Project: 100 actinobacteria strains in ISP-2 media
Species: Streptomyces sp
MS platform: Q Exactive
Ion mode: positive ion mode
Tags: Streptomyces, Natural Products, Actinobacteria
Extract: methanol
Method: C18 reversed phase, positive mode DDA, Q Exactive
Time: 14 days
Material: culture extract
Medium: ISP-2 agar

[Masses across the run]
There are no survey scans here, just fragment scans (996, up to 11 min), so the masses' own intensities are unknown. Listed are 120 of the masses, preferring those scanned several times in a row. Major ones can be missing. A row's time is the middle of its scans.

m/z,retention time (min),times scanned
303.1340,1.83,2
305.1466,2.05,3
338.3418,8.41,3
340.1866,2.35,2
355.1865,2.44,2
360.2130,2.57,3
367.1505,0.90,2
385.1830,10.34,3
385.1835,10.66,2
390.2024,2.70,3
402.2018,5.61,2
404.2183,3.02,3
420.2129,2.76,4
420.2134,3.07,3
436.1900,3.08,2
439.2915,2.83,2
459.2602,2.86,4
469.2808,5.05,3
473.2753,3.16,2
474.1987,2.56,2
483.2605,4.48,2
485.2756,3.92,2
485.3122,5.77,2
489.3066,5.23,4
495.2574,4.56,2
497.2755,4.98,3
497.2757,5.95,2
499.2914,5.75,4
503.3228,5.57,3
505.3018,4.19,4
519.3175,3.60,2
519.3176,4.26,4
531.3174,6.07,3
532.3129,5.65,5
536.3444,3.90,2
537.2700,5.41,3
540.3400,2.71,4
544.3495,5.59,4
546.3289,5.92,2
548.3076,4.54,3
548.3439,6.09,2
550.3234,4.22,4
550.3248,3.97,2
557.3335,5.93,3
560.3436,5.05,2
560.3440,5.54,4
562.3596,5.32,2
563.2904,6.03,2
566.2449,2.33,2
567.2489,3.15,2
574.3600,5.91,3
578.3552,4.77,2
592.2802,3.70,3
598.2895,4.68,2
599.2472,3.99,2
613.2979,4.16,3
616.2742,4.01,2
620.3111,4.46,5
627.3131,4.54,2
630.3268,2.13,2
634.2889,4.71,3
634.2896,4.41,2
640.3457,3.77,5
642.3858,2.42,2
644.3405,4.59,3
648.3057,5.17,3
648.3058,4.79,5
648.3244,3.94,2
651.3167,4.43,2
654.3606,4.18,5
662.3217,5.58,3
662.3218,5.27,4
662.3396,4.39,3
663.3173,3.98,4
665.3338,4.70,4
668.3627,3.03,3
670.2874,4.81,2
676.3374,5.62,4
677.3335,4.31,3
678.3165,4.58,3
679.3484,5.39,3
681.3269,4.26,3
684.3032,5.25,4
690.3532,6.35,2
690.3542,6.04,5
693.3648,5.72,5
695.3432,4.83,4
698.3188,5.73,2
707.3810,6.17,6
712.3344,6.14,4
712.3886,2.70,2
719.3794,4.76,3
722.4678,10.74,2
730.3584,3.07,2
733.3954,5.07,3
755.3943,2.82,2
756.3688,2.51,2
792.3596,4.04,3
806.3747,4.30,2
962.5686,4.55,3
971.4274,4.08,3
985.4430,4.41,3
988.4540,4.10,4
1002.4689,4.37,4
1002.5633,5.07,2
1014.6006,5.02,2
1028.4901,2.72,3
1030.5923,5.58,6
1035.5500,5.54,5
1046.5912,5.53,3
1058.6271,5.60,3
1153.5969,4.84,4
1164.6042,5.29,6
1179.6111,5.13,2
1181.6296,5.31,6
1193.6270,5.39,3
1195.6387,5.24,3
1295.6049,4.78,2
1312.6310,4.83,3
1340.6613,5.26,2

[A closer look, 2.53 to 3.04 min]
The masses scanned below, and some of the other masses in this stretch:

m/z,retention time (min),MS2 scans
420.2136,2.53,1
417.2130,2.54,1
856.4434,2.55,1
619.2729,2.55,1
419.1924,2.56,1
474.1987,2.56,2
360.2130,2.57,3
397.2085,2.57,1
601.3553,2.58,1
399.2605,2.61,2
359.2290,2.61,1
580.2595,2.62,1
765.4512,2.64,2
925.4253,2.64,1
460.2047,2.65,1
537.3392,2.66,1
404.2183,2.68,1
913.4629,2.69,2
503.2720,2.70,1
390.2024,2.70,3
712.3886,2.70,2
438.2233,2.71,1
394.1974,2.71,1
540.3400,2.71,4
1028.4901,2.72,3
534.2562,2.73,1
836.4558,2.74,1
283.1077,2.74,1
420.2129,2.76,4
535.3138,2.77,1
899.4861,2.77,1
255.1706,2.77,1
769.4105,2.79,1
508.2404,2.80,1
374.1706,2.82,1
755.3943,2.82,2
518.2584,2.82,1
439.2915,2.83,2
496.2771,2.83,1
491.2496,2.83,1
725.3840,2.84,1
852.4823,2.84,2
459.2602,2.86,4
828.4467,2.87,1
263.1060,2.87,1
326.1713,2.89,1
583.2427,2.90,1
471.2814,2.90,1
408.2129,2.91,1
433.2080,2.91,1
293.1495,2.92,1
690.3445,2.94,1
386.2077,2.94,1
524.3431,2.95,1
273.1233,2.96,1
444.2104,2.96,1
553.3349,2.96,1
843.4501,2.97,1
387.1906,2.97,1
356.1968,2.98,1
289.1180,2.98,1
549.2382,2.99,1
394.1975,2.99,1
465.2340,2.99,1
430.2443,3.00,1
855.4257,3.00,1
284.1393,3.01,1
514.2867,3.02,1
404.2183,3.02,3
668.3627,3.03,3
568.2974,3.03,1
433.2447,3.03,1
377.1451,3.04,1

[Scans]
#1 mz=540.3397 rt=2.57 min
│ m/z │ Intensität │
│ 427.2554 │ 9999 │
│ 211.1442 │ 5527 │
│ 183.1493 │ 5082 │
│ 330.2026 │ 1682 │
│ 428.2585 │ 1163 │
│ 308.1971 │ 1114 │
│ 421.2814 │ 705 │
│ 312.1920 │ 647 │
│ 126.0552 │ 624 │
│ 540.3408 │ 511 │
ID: Likely formula C26H45N5O7 ([M+H]+, ion C26H46N5O7+). Estimated probability 0.96.
Ranked candidates for C26H45N5O7 [M+H]+: CCC(C)C(N)C(=O)N1CCCC1C(=O)N1CCCC1C(=O)NC(CC(C)C)C(=O)NC(C(=O)O)C(C)O: 0.46; CCC(C)C(N)C(=O)N1CCCC1C(=O)N1CCCC1C(=O)NC(C(=O)NC(C(=O)O)C(C)O)C(C)CC (in silico): 0.04; CC(C)CC(N)C(=O)N1CCCC1C(=O)N1CCCC1C(=O)NC(CC(C)C)C(=O)NC(C(=O)O)C(C)O (in silico): 0.03; none of these: 0.47
Peak formulas, by exact mass: 126.0552: C6H8NO2+; 183.1493: C10H19N2O+; 211.1442: C11H19N2O2+; 308.1971: C16H26N3O3+; 312.1920: C15H26N3O4+; 330.2026: C15H28N3O5+; 421.2814: C22H37N4O4+; 427.2554: C20H35N4O6+; 540.3408: precursor

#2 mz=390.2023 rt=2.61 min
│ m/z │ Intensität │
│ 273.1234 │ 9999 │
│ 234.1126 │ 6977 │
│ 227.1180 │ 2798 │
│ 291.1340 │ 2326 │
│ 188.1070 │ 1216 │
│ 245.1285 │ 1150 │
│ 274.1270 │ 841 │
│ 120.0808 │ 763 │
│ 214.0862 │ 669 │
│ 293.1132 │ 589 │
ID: Ion formula C20H28N3O5+; adduct and structure open. Estimated probability 0.98.
Peak formulas, by exact mass: 188.1070: C12H14NO+; 214.0862: C13H12NO2+; 227.1180: C14H15N2O+; 234.1126: C13H16NO3+; 245.1285: C14H17N2O2+; 273.1234: C15H17N2O3+; 291.1340: C15H19N2O4+ (C5H9NO lost); 293.1132: C14H17N2O5+ (C6H11N lost)

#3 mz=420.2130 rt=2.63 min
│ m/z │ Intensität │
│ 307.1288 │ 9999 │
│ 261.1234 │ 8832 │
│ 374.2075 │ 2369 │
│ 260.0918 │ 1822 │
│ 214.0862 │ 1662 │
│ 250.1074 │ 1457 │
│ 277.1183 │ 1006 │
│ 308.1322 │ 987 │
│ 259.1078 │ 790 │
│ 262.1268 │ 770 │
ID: Tentative composition C21H30N3O6+. Estimated probability 0.89.
Peak formulas, by exact mass: 214.0862: C13H12NO2+; 250.1074: C13H16NO4+; 259.1078: C14H15N2O3+; 260.0918: C14H14NO4+; 261.1234: C14H17N2O3+; 277.1183: C14H17N2O4+; 307.1288: C15H19N2O5+; 374.2075: C20H28N3O4+ (CH2O2 lost)

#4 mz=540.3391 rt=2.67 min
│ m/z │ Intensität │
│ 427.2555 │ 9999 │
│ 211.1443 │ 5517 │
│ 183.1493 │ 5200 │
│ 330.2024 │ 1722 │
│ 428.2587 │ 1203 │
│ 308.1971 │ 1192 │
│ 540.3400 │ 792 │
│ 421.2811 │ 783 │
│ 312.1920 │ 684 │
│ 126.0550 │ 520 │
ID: Likely formula C26H45N5O7 ([M+H]+, ion C26H46N5O7+). Estimated probability 0.97. Likely class: Polypeptides.
Ranked candidates for C26H45N5O7 [M+H]+: CCC(C)C(N)C(=O)N1CCCC1C(=O)N1CCCC1C(=O)NC(CC(C)C)C(=O)NC(C(=O)O)C(C)O: 0.46; CCC(C)C(N)C(=O)N1CCCC1C(=O)N1CCCC1C(=O)NC(C(=O)NC(C(=O)O)C(C)O)C(C)CC (in silico): 0.04; CC(C)CC(N)C(=O)N1CCCC1C(=O)N1CCCC1C(=O)NC(CC(C)C)C(=O)NC(C(=O)O)C(C)O (in silico): 0.03; none of these: 0.47
Peak formulas, by exact mass: 126.0550: C6H8NO2+; 183.1493: C10H19N2O+; 211.1443: C11H19N2O2+; 308.1971: C16H26N3O3+; 312.1920: C15H26N3O4+; 330.2024: C15H28N3O5+; 421.2811: C22H37N4O4+; 427.2555: C20H35N4O6+; 540.3400: precursor

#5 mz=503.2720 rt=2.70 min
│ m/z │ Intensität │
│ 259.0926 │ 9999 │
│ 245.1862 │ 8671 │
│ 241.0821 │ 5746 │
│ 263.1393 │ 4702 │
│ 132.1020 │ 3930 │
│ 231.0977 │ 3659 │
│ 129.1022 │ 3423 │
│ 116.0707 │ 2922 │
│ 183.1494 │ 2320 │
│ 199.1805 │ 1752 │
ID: Likely formula C22H38N4O9 ([M+H]+, ion C22H39N4O9+). Estimated probability 0.96.
Peak formulas, by exact mass: 116.0707: C5H10NO2+; 129.1022: C6H13N2O+; 132.1020: C6H14NO2+; 183.1494: C10H19N2O+; 199.1805: C11H23N2O+; 231.0977: C9H15N2O5+; 241.0821: C10H13N2O5+; 245.1862: C12H25N2O3+; 259.0926: C10H15N2O6+; 263.1393: C14H19N2O3+

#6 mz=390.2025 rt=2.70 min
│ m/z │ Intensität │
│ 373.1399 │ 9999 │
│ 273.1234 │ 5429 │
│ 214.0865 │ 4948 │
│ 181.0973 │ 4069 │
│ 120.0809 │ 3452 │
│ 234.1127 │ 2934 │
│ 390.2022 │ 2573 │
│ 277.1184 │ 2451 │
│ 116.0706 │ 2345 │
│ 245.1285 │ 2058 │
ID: Tentative composition C20H28N3O5+. Estimated probability 0.60.
Peak formulas, by exact mass: 116.0706: C5H10NO2+; 181.0973: C9H13N2O2+; 214.0865: C13H12NO2+; 234.1127: C13H16NO3+; 245.1285: C14H17N2O2+; 273.1234: C15H17N2O3+; 277.1184: C14H17N2O4+; 390.2022: precursor

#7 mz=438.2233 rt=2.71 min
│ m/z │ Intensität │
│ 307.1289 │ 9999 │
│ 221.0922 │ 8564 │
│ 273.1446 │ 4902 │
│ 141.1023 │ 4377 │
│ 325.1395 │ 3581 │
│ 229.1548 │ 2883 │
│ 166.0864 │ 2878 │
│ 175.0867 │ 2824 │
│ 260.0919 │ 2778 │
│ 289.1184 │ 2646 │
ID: Tentative composition C21H32N3O7+. Estimated probability 0.83.
Peak formulas, by exact mass: 141.1023: C7H13N2O+; 166.0864: C9H12NO2+; 175.0867: C10H11N2O+; 221.0922: C11H13N2O3+; 229.1548: C11H21N2O3+; 260.0919: C14H14NO4+; 273.1446: C12H21N2O5+; 289.1184: C15H17N2O4+; 307.1289: C15H19N2O5+; 325.1395: C15H21N2O6+

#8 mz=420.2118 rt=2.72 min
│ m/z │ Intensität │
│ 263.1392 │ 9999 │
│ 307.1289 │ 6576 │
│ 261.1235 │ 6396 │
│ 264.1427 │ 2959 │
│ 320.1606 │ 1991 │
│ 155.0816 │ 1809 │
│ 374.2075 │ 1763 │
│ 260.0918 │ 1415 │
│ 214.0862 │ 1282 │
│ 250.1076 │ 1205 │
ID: Tentative composition C21H30N3O6+. Estimated probability 0.89.
Peak formulas, by exact mass: 155.0816: C7H11N2O2+; 214.0862: C13H12NO2+; 250.1076: C13H16NO4+; 260.0918: C14H14NO4+; 261.1235: C14H17N2O3+; 263.1392: C14H19N2O3+; 307.1289: C15H19N2O5+; 320.1606: C16H22N3O4+; 374.2075: C20H28N3O4+ (CH2O2 lost)

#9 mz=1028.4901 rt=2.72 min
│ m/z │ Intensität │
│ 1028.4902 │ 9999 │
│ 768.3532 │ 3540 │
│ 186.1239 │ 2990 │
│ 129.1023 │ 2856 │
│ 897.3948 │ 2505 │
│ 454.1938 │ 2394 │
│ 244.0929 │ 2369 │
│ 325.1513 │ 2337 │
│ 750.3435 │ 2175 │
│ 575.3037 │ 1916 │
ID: By mass alone: 129.1023 C6H13N2O+. No confident formula. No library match.

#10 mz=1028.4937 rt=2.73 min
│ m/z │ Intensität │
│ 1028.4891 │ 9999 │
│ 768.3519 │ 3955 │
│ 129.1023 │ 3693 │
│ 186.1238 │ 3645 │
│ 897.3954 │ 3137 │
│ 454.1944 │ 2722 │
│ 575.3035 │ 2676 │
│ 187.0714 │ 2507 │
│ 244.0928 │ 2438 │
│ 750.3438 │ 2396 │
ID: By mass alone: 129.1023 C6H13N2O+. No confident formula. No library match.

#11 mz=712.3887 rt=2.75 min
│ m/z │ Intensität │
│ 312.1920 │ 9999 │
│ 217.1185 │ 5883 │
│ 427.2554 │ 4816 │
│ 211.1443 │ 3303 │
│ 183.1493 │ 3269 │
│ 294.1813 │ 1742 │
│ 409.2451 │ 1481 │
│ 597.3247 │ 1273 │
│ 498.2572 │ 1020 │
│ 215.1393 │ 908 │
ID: Tentative composition C32H54N7O11+. Estimated probability 0.59.
Peak formulas, by exact mass: 183.1493: C10H19N2O+; 211.1443: C11H19N2O2+; 215.1393: C10H19N2O3+; 294.1813: C15H24N3O3+; 498.2572: C22H36N5O8+

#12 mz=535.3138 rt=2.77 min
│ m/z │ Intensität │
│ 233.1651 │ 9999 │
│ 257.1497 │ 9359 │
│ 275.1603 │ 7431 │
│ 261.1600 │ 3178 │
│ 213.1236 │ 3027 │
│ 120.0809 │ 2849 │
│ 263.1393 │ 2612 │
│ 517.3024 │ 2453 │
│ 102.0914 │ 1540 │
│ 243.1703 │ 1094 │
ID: Tentative composition C27H43N4O7+. Estimated probability 0.57.
Peak formulas, by exact mass: 102.0914: C5H12NO+; 213.1236: C10H17N2O3+; 233.1651: C14H21N2O+; 243.1703: C12H23N2O3+; 257.1497: C12H21N2O4+; 261.1600: C15H21N2O2+; 263.1393: C14H19N2O3+; 275.1603: C12H23N2O5+; 517.3024: C27H41N4O6+ (H2O lost)

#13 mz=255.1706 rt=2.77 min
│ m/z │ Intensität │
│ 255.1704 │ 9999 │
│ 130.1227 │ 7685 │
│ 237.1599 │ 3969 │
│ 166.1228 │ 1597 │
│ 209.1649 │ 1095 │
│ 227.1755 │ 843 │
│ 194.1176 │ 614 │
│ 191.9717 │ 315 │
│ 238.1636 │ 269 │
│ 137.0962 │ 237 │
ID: Likely formula C13H22N2O3 ([M+H]+, ion C13H23N2O3+). Estimated probability 0.76.
Peak formulas, by exact mass: 130.1227: C7H16NO+; 166.1228: C10H16NO+ (C3H7NO2 lost); 194.1176: C11H16NO2+ (C2H7NO lost); 209.1649: C12H21N2O+ (CH2O2 lost); 227.1755: C12H23N2O2+ (CO lost); 237.1599: C13H21N2O2+ (H2O lost); 255.1704: precursor

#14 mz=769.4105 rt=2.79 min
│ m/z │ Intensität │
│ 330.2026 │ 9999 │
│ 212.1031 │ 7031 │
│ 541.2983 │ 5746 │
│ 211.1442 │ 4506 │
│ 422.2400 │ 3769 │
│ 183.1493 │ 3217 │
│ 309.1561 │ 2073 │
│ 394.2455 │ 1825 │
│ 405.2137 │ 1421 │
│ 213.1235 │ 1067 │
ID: Likely formula C34H56N8O12 ([M+H]+, ion C34H57N8O12+). Estimated probability 0.95.
Peak formulas, by exact mass: 183.1493: C10H19N2O+; 211.1442: C11H19N2O2+; 212.1031: C9H14N3O3+; 213.1235: C10H17N2O3+

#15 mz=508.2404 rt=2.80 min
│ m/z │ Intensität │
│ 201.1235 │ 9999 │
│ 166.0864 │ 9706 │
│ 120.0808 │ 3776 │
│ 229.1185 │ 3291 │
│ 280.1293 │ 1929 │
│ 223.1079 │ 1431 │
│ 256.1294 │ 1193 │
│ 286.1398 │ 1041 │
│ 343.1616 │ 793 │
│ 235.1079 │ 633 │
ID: Likely formula C23H33N5O8 ([M+H]+, ion C23H34N5O8+). Estimated probability 0.99.
Ranked candidates for C23H33N5O8 [M+H]+: CC(C)CC(NC(=O)C(N)CC(=O)O)C(=O)NCC(=O)NCC(=O)NC(Cc1ccccc1)C(=O)O (in silico): 0.07; CCC(C)C(NC(=O)C(N)CC(=O)O)C(=O)NCC(=O)NCC(=O)NC(Cc1ccccc1)C(=O)O (in silico): 0.03; none of these: 0.90
Peak formulas, by exact mass: 166.0864: C9H12NO2+; 201.1235: C9H17N2O3+; 223.1079: C11H15N2O3+; 229.1185: C10H17N2O4+; 235.1079: C12H15N2O3+; 256.1294: C11H18N3O4+; 280.1293: C13H18N3O4+; 286.1398: C12H20N3O5+; 343.1616: C14H23N4O6+

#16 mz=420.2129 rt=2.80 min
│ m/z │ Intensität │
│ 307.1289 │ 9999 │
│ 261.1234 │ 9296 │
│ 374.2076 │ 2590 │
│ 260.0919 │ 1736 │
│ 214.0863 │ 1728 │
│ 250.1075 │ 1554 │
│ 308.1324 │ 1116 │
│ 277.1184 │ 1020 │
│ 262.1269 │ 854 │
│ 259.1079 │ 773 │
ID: Tentative composition C21H30N3O6+. Estimated probability 0.89.
Peak formulas, by exact mass: 214.0863: C13H12NO2+; 250.1075: C13H16NO4+; 259.1079: C14H15N2O3+; 260.0919: C14H14NO4+; 261.1234: C14H17N2O3+; 277.1184: C14H17N2O4+; 307.1289: C15H19N2O5+; 374.2076: C20H28N3O4+ (CH2O2 lost)

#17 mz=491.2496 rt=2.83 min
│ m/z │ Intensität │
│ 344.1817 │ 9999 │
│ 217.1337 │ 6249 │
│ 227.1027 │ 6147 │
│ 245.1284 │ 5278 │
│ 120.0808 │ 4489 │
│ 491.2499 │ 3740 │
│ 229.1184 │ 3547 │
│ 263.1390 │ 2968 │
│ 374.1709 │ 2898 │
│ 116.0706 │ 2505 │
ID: Likely formula C24H34N4O7 ([M+H]+, ion C24H35N4O7+). Estimated probability 0.96.
Ranked candidates for C24H34N4O7 [M+H]+: CC(C)C(NC(=O)C(CCC(=O)O)NC(=O)C1CCCN1C(=O)C(N)Cc1ccccc1)C(=O)O (in silico): 0.23; none of these: 0.77
Peak formulas, by exact mass: 116.0706: C5H10NO2+; 217.1337: C13H17N2O+; 227.1027: C10H15N2O4+; 229.1184: C10H17N2O4+; 245.1284: C14H17N2O2+; 263.1390: C14H19N2O3+; 344.1817: C15H26N3O6+; 374.1709: C19H24N3O5+; 491.2499: precursor

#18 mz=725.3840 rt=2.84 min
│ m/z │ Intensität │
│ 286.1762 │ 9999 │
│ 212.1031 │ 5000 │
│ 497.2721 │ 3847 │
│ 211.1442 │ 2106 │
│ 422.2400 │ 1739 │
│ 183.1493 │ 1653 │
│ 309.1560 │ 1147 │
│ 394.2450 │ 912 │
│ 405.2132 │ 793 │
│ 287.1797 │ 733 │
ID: Likely formula C32H52N8O11 ([M+H]+, ion C32H53N8O11+). Estimated probability 0.95.
Peak formulas, by exact mass: 183.1493: C10H19N2O+; 211.1442: C11H19N2O2+; 212.1031: C9H14N3O3+

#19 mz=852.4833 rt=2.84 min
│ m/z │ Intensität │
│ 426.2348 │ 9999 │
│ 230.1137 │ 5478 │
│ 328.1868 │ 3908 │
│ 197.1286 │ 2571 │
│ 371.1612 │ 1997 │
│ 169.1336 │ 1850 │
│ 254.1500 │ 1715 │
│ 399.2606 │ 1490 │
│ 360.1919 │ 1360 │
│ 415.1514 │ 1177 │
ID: Tentative composition C39H66N9O12+. Estimated probability 0.53.
Peak formulas, by exact mass: 169.1336: C9H17N2O+; 197.1286: C10H17N2O2+; 254.1500: C12H20N3O3+

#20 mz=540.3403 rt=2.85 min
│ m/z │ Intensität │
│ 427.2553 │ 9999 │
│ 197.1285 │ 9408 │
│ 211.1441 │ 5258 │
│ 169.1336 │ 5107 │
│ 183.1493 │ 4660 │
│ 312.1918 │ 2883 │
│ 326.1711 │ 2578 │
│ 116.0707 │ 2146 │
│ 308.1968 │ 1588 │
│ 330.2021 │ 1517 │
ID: Tentative composition C26H46N5O7+. Estimated probability 0.59.
Ranked candidates for C26H45N5O7 [M+H]+: CCC(C)C(N)C(=O)N1CCCC1C(=O)N1CCCC1C(=O)NC(C(=O)NC(C(=O)O)C(C)O)C(C)CC (in silico): 0.11; none of these: 0.89
Peak formulas, by exact mass: 116.0707: C5H10NO2+; 169.1336: C9H17N2O+; 183.1493: C10H19N2O+; 197.1285: C10H17N2O2+; 211.1441: C11H19N2O2+; 308.1968: C16H26N3O3+; 312.1918: C15H26N3O4+; 326.1711: C15H24N3O5+; 330.2021: C15H28N3O5+; 427.2553: C20H35N4O6+

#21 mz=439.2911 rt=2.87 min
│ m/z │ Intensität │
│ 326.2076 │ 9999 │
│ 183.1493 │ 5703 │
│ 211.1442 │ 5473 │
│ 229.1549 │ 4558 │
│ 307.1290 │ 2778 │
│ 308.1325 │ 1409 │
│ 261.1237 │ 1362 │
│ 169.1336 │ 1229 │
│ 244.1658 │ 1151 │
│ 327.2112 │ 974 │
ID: Likely formula C22H38N4O5 ([M+H]+, ion C22H39N4O5+). Estimated probability 0.94. Likely class: Polypeptides.
Ranked candidates for C22H38N4O5 [M+H]+: CC(C)CC(N)C(=O)N1CCCC1C(=O)N1CCCC1C(=O)NC(CC(C)C)C(=O)O: 0.09; CCC(C)C(N)C(=O)N1CCCC1C(=O)N1CCCC1C(=O)NC(CC(C)C)C(=O)O (in silico): 0.07; CCC(C)C(NC(=O)C1CCCN1C(=O)C1CCCN1C(=O)C(N)CC(C)C)C(=O)O (in silico): 0.04; CCC(C)C(N)C(=O)N1CCCC1C(=O)N1CCCC1C(=O)NC(C(=O)O)C(C)CC (in silico): 0.04; none of these: 0.76
Peak formulas, by exact mass: 169.1336: C9H17N2O+; 183.1493: C10H19N2O+; 211.1442: C11H19N2O2+; 229.1549: C11H21N2O3+; 244.1658: C11H22N3O3+; 326.2076: C16H28N3O4+

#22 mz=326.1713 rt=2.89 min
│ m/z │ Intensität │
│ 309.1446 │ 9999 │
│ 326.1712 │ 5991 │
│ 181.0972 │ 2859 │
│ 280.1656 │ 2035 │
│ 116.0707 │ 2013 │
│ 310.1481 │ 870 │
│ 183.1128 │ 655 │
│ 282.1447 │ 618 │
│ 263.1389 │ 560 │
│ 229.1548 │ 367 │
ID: Ion formula C15H24N3O5+; adduct and structure open. Estimated probability 0.99.
Peak formulas, by exact mass: 116.0707: C5H10NO2+; 181.0972: C9H13N2O2+; 183.1128: C9H15N2O2+; 263.1389: C14H19N2O3+ (CH5NO2 lost); 280.1656: C14H22N3O3+ (CH2O2 lost); 282.1447: C13H20N3O4+ (C2H4O lost); 309.1446: C15H21N2O5+ (NH3 lost); 326.1712: precursor

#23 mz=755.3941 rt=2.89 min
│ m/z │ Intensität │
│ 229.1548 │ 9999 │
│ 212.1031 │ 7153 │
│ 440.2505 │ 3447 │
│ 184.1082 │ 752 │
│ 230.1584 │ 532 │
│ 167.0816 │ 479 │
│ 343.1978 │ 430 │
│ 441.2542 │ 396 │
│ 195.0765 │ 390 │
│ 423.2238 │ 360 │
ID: Likely formula C33H54N8O12 ([M+H]+, ion C33H55N8O12+). Estimated probability 0.94.
Peak formulas, by exact mass: 167.0816: C8H11N2O2+; 184.1082: C8H14N3O2+; 212.1031: C9H14N3O3+; 229.1548: C11H21N2O3+

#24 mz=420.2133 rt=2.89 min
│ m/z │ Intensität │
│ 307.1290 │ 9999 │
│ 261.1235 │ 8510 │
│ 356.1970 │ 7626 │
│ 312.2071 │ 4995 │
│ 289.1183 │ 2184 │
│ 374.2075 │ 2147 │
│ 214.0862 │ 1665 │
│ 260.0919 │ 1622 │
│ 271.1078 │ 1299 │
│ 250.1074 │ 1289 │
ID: Tentative composition C21H30N3O6+. Estimated probability 0.89.
Peak formulas, by exact mass: 214.0862: C13H12NO2+; 250.1074: C13H16NO4+; 260.0919: C14H14NO4+; 261.1235: C14H17N2O3+; 271.1078: C15H15N2O3+; 289.1183: C15H17N2O4+; 307.1290: C15H19N2O5+; 312.2071: C19H26N3O+; 356.1970: C20H26N3O3+ (CH2O2 + H2O lost); 374.2075: C20H28N3O4+ (CH2O2 lost)

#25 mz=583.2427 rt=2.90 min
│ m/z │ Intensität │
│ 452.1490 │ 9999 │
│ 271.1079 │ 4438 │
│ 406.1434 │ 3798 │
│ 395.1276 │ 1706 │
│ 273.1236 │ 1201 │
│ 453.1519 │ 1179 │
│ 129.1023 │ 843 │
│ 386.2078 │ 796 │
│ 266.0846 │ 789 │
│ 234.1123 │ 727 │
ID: By mass alone: 129.1023 C6H13N2O+. Tentative formulas, best first: C34H35N2O7+ 0.18. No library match.

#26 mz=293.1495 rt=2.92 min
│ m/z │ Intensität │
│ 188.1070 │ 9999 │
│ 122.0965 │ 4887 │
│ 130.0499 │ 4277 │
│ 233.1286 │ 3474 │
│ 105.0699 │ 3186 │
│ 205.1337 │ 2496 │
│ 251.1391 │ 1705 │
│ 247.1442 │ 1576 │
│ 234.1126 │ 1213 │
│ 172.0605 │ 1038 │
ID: Likely 2-acetamido-5-oxo-5-(2-phenylethylamino)pentanoic acid, CC(=O)NC(CCC(=O)NCCc1ccccc1)C(=O)O (C15H20N2O4, [M+H]+). Estimated probability 0.70. Likely class: Carboxylic acids and derivatives.
Ranked candidates for C15H20N2O4 [M+H]+: 2-acetamido-5-oxo-5-(2-phenylethylamino)pentanoic acid, CC(=O)NC(CCC(=O)NCCc1ccccc1)C(=O)O: 0.70; none of these: 0.30
Peak formulas, by exact mass: 105.0699: C8H9+ (*CCc1ccccc1); 122.0965: C8H12N+ (*NCCc1ccccc1); 130.0499: C5H8NO3+ (*CC(NC(C)=O)C(=O)O); 172.0605: C7H10NO4+ (*C(=O)CCC(NC(C)=O)C(=O)O); 188.1070: C12H14NO+; 205.1337: C12H17N2O+ (C3H4O3 lost); 233.1286: C13H17N2O2+ (C2H4O2 lost); 234.1126: C13H16NO3+ (*C(CCC(=O)NCCc1ccccc1)C(=O)O); 247.1442: C14H19N2O2+ (CH2O2 lost); 251.1391: C13H19N2O3+ (C2H2O lost)

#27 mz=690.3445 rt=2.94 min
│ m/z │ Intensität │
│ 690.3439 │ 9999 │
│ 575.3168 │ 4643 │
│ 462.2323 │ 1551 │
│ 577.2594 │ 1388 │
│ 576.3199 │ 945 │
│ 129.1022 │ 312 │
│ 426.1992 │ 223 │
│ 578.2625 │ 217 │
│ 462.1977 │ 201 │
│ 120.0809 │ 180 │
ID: Tentative composition C30H49N7NaO10+. Estimated probability 0.58.
Peak formulas, by exact mass: 129.1022: C6H13N2O+; 690.3439: precursor

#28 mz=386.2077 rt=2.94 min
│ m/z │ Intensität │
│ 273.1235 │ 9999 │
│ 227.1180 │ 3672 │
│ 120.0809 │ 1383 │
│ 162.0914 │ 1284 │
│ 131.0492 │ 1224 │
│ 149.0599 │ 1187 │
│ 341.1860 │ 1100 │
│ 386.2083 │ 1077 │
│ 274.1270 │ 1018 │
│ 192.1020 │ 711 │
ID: Ion formula C21H28N3O4+; adduct and structure open. Estimated probability 0.99.
Peak formulas, by exact mass: 131.0492: C9H7O+; 149.0599: C9H9O2+; 162.0914: C10H12NO+; 192.1020: C11H14NO2+; 227.1180: C14H15N2O+; 273.1235: C15H17N2O3+; 341.1860: C20H25N2O3+ (CH3NO lost); 386.2083: precursor

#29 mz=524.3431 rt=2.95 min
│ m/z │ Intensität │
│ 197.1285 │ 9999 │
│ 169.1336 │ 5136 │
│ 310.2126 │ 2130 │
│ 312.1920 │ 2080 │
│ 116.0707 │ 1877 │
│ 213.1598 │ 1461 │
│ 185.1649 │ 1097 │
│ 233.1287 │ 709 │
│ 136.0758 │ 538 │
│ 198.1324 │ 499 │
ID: Likely formula C26H45N5O6 ([M+H]+, ion C26H46N5O6+). Estimated probability 0.97.
Ranked candidates for C26H45N5O6 [M+H]+: CC(C)CC(NC(=O)C(N)C(C)C)C(=O)N1CCCC1C(=O)NC(C(=O)N1CCCC1C(=O)O)C(C)C: 0.45; CCC(C)C(NC(=O)C(N)C(C)C)C(=O)N1CCCC1C(=O)NC(C(=O)N1CCCC1C(=O)O)C(C)C (in silico): 0.05; none of these: 0.50
Peak formulas, by exact mass: 116.0707: C5H10NO2+; 136.0758: C8H10NO+; 169.1336: C9H17N2O+; 185.1649: C10H21N2O+; 197.1285: C10H17N2O2+; 213.1598: C11H21N2O2+; 233.1287: C13H17N2O2+; 310.2126: C16H28N3O3+; 312.1920: C15H26N3O4+

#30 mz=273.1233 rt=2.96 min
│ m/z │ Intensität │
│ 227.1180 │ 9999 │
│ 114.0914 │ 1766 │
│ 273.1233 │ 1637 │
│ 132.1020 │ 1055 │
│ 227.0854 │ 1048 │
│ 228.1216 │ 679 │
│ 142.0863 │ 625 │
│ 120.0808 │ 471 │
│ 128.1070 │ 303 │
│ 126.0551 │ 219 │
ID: Ion formula C15H17N2O3+; adduct and structure open. Estimated probability 0.98.
Peak formulas, by exact mass: 114.0914: C6H12NO+; 142.0863: C7H12NO2+; 227.1180: C14H15N2O+ (CH2O2 lost); 273.1233: precursor

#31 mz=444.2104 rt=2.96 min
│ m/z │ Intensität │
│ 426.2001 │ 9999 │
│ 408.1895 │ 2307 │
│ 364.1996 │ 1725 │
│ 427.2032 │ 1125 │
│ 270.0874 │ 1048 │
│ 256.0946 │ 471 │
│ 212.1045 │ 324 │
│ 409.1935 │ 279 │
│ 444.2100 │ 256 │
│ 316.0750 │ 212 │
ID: Losses from the precursor: H2O to 426.2001, 2 H2O to 408.1895. Tentative formulas, best first: C21H31N3NaO6+ 0.21. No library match.

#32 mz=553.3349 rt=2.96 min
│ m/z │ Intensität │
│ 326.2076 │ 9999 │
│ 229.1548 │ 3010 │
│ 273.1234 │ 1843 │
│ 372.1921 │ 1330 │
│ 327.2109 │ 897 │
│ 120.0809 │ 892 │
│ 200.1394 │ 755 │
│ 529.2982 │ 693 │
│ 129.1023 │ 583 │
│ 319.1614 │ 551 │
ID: Likely formula C26H44N6O7 ([M+H]+, ion C26H45N6O7+). Estimated probability 0.90. Likely class: Polypeptides.
Peak formulas, by exact mass: 129.1023: C6H13N2O+; 200.1394: C9H18N3O2+; 229.1548: C11H21N2O3+; 273.1234: C15H17N2O3+; 319.1614: C12H23N4O6+; 326.2076: C16H28N3O4+; 372.1921: C22H28O5+•

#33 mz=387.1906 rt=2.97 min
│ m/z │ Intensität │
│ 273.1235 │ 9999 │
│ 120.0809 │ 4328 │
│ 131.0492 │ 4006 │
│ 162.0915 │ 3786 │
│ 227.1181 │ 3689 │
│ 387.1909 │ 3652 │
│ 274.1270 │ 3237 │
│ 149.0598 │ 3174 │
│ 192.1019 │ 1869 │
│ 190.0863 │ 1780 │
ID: Likely formula C21H26N2O5 ([M+H]+, ion C21H27N2O5+). Estimated probability 0.81.
Peak formulas, by exact mass: 131.0492: C9H7O+; 149.0598: C9H9O2+; 162.0915: C10H12NO+; 190.0863: C11H12NO2+; 192.1019: C11H14NO2+; 227.1181: C14H15N2O+; 273.1235: C15H17N2O3+; 387.1909: precursor

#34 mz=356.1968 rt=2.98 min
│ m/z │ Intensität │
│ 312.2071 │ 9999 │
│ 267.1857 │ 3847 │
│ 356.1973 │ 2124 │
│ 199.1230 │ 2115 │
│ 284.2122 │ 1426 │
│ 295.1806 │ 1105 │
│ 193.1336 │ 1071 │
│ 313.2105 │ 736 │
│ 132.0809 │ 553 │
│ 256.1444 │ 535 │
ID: Ion formula C20H26N3O3+; adduct and structure open. Estimated probability 0.95.
Peak formulas, by exact mass: 132.0809: C9H10N+; 193.1336: C11H17N2O+; 199.1230: C13H15N2+; 256.1444: C15H18N3O+; 267.1857: C18H23N2+ (C2H3NO3 lost); 284.2122: C18H26N3+ (C2O3 lost); 295.1806: C19H23N2O+ (CH3NO2 lost); 312.2071: C19H26N3O+ (CO2 lost); 356.1973: precursor

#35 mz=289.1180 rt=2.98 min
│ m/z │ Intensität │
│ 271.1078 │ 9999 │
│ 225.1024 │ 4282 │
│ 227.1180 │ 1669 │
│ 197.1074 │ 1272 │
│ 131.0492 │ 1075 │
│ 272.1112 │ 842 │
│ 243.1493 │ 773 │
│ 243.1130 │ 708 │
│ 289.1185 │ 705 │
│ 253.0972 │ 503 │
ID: Ion formula C15H17N2O4+; adduct and structure open. Estimated probability 1.00.
Peak formulas, by exact mass: 131.0492: C9H7O+; 197.1074: C13H13N2+ (C2H4O4 lost); 225.1024: C14H13N2O+ (CH2O2 + H2O lost); 227.1180: C14H15N2O+ (CH2O3 lost); 243.1130: C14H15N2O2+ (CH2O2 lost); 253.0972: C15H13N2O2+ (2 H2O lost); 271.1078: C15H15N2O3+ (H2O lost); 289.1185: precursor

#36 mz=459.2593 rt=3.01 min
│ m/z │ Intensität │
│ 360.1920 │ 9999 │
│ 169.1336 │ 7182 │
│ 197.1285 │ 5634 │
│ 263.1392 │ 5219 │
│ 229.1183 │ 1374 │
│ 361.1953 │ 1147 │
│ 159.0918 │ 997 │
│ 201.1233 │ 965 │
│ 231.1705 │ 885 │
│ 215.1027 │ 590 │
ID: Likely formula C24H34N4O5 ([M+H]+, ion C24H35N4O5+). Estimated probability 0.96.
Ranked candidates for C24H34N4O5 [M+H]+: CC(C)C(N)C(=O)N1CCCC1C(=O)N1CCCC1C(=O)NC(Cc1ccccc1)C(=O)O (in silico): 0.23; none of these: 0.77
Peak formulas, by exact mass: 159.0918: C10H11N2+; 169.1336: C9H17N2O+; 197.1285: C10H17N2O2+; 201.1233: C9H17N2O3+; 215.1027: C9H15N2O4+; 229.1183: C10H17N2O4+; 231.1705: C11H23N2O3+; 263.1392: C14H19N2O3+; 360.1920: C19H26N3O4+ (C5H9NO lost)

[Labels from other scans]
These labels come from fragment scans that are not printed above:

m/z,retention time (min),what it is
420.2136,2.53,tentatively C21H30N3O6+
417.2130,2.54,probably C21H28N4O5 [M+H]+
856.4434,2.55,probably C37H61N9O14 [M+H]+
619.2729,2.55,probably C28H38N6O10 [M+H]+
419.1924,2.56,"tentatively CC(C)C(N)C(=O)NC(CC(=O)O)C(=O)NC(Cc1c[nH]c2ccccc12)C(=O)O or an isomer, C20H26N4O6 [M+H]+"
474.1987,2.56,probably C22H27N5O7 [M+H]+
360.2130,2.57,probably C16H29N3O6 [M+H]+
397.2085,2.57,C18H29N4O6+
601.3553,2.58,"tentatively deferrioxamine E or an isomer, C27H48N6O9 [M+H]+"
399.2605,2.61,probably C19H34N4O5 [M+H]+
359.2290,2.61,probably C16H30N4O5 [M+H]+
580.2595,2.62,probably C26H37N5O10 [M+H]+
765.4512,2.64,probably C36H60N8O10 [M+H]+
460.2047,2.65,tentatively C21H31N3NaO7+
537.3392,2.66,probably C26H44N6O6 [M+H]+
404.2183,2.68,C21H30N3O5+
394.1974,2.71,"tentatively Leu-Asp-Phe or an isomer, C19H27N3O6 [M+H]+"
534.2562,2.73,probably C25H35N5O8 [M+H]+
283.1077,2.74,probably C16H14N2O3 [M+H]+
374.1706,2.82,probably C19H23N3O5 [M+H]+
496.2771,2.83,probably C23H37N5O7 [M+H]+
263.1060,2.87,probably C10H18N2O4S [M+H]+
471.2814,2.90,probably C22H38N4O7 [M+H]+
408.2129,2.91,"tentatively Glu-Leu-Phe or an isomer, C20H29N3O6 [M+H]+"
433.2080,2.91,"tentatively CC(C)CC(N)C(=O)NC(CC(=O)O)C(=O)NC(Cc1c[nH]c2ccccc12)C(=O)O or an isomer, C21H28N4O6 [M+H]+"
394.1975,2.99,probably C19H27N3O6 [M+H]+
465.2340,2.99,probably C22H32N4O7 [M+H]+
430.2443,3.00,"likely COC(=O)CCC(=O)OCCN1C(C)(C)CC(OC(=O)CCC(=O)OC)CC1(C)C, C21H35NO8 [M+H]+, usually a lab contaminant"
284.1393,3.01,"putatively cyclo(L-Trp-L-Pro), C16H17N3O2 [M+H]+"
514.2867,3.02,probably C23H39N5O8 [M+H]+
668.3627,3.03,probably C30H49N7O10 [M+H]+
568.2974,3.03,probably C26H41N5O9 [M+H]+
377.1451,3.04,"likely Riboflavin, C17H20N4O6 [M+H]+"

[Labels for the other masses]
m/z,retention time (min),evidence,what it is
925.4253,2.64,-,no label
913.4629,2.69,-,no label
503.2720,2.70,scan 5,probably C22H38N4O9 [M+H]+
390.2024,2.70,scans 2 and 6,C20H28N3O5+
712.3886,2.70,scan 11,tentatively C32H54N7O11+
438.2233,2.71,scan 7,tentatively C21H32N3O7+
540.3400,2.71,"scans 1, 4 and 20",probably C26H45N5O7 [M+H]+
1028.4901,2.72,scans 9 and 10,no label
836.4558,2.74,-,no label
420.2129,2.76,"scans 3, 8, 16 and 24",tentatively C21H30N3O6+
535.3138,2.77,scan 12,tentatively C27H43N4O7+
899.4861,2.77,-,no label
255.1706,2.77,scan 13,probably C13H22N2O3 [M+H]+
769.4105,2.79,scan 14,probably C34H56N8O12 [M+H]+
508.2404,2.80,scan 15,probably C23H33N5O8 [M+H]+
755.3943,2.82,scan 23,probably C33H54N8O12 [M+H]+
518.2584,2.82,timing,probably [M+Na]+ of the molecule that gives 496.2771 (C23H37N5O7)
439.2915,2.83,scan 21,probably C22H38N4O5 [M+H]+
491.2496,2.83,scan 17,probably C24H34N4O7 [M+H]+
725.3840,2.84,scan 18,probably C32H52N8O11 [M+H]+
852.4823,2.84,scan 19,tentatively C39H66N9O12+
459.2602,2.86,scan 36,probably C24H34N4O5 [M+H]+
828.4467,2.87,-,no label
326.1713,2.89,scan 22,C15H24N3O5+
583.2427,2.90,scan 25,no label
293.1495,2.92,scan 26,"likely 2-acetamido-5-oxo-5-(2-phenylethylamino)pentanoic acid, C15H20N2O4 [M+H]+"
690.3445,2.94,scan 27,tentatively C30H49N7NaO10+
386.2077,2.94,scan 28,C21H28N3O4+
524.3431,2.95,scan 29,probably C26H45N5O6 [M+H]+
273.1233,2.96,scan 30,C15H17N2O3+
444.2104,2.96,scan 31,no label
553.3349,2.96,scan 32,probably C26H44N6O7 [M+H]+
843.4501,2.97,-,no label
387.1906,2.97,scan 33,probably C21H26N2O5 [M+H]+
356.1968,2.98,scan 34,C20H26N3O3+
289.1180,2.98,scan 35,C15H17N2O4+
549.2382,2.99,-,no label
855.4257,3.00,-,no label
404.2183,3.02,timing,probably [M+NH4]+ of the molecule that gives 387.1906 (C21H26N2O5)
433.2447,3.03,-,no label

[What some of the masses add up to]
- At 2.83 min, 2 masses probably come from one molecule, C23H37N5O7: 496.2771 [M+H]+ and 518.2584 [M+Na]+.
- At 2.97 min, 2 masses probably come from one molecule, C21H26N2O5: 387.1906 [M+H]+ and 404.2183 [M+NH4]+.